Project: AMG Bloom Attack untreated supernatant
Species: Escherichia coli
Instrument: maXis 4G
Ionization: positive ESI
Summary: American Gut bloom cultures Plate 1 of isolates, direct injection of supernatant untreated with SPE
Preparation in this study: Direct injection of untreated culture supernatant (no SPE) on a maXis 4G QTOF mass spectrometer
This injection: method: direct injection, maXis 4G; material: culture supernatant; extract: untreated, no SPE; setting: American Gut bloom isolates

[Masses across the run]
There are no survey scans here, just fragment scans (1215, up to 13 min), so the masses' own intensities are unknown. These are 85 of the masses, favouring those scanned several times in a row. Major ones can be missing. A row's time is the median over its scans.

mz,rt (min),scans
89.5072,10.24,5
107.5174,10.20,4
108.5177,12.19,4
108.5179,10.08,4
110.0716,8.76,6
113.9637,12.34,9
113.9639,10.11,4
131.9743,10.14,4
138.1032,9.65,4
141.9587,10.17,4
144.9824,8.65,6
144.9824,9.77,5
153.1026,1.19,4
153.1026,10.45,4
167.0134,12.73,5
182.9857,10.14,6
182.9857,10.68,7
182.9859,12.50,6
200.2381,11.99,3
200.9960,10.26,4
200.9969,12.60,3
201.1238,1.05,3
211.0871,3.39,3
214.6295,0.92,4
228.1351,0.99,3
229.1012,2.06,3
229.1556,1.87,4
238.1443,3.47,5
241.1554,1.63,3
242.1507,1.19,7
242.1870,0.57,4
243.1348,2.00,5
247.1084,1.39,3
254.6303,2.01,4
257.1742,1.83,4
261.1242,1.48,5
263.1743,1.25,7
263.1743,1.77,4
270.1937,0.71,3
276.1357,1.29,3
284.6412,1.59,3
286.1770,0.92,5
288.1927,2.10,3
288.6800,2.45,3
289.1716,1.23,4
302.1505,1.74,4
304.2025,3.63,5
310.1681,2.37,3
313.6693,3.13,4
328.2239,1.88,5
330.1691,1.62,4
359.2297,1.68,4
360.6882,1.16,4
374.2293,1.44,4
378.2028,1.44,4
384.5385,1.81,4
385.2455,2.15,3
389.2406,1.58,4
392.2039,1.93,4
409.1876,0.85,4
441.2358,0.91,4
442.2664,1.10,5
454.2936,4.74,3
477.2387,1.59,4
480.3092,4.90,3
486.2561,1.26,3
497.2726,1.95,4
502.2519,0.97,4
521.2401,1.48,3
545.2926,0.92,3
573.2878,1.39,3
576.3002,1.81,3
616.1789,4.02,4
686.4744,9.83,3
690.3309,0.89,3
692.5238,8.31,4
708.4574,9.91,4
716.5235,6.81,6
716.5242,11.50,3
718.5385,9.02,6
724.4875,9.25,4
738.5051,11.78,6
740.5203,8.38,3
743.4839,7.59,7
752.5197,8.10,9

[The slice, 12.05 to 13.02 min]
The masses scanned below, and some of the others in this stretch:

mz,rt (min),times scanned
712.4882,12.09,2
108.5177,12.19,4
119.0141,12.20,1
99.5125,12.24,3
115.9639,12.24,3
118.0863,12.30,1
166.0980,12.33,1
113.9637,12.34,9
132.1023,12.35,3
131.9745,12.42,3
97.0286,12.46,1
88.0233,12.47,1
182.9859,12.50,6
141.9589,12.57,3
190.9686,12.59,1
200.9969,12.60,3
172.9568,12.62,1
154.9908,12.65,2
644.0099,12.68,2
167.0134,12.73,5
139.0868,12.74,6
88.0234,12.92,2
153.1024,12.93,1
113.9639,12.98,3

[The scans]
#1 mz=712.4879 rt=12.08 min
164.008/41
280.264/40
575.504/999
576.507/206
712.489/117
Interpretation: Tentatively the lipid PE 32:1 (C37H72NO8P, [M+Na]+). A better scan would help confirm this. Estimated probability 0.61.
Peak formulas, by exact mass:
164.008 C2H8NNaO4P+
280.264 C18H34NO+
712.489 C37H72NNaO8P+ (precursor)

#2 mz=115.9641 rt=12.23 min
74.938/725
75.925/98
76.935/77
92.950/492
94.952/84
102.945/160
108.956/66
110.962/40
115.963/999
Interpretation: Reads as inorganic or metal-containing ion. Estimated probability 0.80.

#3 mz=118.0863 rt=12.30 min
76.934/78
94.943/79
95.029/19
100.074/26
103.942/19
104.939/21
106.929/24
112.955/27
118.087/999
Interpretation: The ion is C5H12NO2+. A better scan would help confirm this.

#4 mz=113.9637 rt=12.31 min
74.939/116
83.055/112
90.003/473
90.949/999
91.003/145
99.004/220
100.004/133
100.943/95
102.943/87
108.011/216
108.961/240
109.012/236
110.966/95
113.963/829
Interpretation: Reads as inorganic or metal-containing ion. Estimated probability 0.80.

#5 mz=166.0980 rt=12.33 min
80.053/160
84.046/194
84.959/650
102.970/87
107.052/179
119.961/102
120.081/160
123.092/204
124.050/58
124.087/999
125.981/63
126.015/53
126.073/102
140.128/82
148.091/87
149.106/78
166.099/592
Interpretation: Ion C8H12N3O+, likely [M+H]+ of C8H11N3O; structure open.

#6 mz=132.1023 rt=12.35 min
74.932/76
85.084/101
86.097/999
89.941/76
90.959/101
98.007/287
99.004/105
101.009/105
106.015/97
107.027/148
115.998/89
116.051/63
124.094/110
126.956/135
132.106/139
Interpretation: Ion C6H14NO2+, likely [M+H]+ of C6H13NO2; structure open.

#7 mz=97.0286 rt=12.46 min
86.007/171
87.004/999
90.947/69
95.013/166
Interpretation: The ion is C5H5O2+. A better scan would help confirm this.

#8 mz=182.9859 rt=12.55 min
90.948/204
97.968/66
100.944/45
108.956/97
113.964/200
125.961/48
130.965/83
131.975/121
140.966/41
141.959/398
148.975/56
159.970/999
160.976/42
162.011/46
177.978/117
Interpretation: Reads as inorganic or metal-containing ion. Estimated probability 0.80.

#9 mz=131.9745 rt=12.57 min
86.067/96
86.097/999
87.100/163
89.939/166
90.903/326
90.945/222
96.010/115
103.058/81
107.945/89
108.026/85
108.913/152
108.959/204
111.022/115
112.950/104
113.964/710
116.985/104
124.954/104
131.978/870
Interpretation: Probably not a sample metabolite as such: iron adduct ion, FeC2H6NO2+. A better scan would help confirm this. Estimated probability 0.93.

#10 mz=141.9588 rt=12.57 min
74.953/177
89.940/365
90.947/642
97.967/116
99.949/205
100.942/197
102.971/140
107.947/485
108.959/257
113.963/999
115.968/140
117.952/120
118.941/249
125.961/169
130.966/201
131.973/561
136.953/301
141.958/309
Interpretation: Reads as inorganic or metal-containing ion. Estimated probability 0.80.

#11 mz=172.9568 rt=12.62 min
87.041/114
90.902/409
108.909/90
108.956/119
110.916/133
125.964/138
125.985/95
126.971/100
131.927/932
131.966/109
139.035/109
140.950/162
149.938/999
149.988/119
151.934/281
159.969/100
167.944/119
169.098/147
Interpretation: Reads as inorganic or metal-containing ion. A better scan would help confirm this. Estimated probability 0.78.

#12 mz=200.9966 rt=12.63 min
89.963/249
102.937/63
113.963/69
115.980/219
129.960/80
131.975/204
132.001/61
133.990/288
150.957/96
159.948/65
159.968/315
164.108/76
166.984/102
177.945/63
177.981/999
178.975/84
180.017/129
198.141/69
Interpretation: Reads as inorganic or metal-containing ion. A better scan would help confirm this. Estimated probability 0.78.

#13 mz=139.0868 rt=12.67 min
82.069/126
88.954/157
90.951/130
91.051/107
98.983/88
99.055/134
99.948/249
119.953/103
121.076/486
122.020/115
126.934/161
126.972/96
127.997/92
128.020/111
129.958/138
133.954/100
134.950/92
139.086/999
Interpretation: Ion C7H11N2O+, likely [M+H]+ of C7H10N2O; structure open.

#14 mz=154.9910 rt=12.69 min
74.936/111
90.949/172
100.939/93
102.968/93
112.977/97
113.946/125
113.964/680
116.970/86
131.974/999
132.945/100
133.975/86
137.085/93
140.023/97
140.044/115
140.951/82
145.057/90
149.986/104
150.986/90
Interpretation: Reads as inorganic or metal-containing ion. A better scan would help confirm this. Estimated probability 0.73.

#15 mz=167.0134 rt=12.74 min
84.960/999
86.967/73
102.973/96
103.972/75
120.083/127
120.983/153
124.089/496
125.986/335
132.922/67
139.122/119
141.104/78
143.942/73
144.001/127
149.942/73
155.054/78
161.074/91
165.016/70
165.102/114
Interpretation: Probably not a sample metabolite as such: calcium adduct ion, CaC5H7N2O2+. A better scan would help confirm this. Estimated probability 0.87.

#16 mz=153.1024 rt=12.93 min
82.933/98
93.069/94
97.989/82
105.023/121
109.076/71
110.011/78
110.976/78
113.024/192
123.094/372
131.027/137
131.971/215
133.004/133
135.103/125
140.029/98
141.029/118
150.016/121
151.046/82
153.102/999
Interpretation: Best ion formula, uncertain: C8H13N2O+. A better scan would help confirm this.

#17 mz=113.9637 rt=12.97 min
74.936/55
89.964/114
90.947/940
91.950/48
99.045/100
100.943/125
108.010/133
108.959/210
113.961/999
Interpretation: Reads as inorganic or metal-containing ion. Estimated probability 0.80.

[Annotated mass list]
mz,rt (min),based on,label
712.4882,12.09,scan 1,"tentatively PE 32:1, C37H72NO8P [M+Na]+"
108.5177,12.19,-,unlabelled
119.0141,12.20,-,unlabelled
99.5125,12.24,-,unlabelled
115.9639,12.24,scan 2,probably an inorganic or metal-containing ion
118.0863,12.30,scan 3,probably C5H12NO2+
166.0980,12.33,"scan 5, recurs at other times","probably C8H11N3O [M+H]+ (perhaps background, or a peak's tail)"
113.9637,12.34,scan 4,probably an inorganic or metal-containing ion
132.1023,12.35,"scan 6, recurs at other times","probably C6H13NO2 [M+H]+ (perhaps background, or a peak's tail)"
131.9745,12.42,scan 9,probably an iron adduct ion
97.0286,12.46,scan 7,probably C5H5O2+
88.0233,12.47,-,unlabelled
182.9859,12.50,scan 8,probably an inorganic or metal-containing ion
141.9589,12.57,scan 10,probably an inorganic or metal-containing ion
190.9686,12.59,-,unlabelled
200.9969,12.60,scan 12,probably an inorganic or metal-containing ion
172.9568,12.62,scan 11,probably an inorganic or metal-containing ion
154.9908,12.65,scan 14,probably an inorganic or metal-containing ion
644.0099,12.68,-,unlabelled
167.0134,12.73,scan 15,probably a calcium adduct ion
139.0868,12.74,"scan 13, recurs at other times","probably C7H10N2O [M+H]+ (perhaps background, or a peak's tail)"
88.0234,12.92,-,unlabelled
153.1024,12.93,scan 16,tentatively C8H13N2O+
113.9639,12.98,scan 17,probably an inorganic or metal-containing ion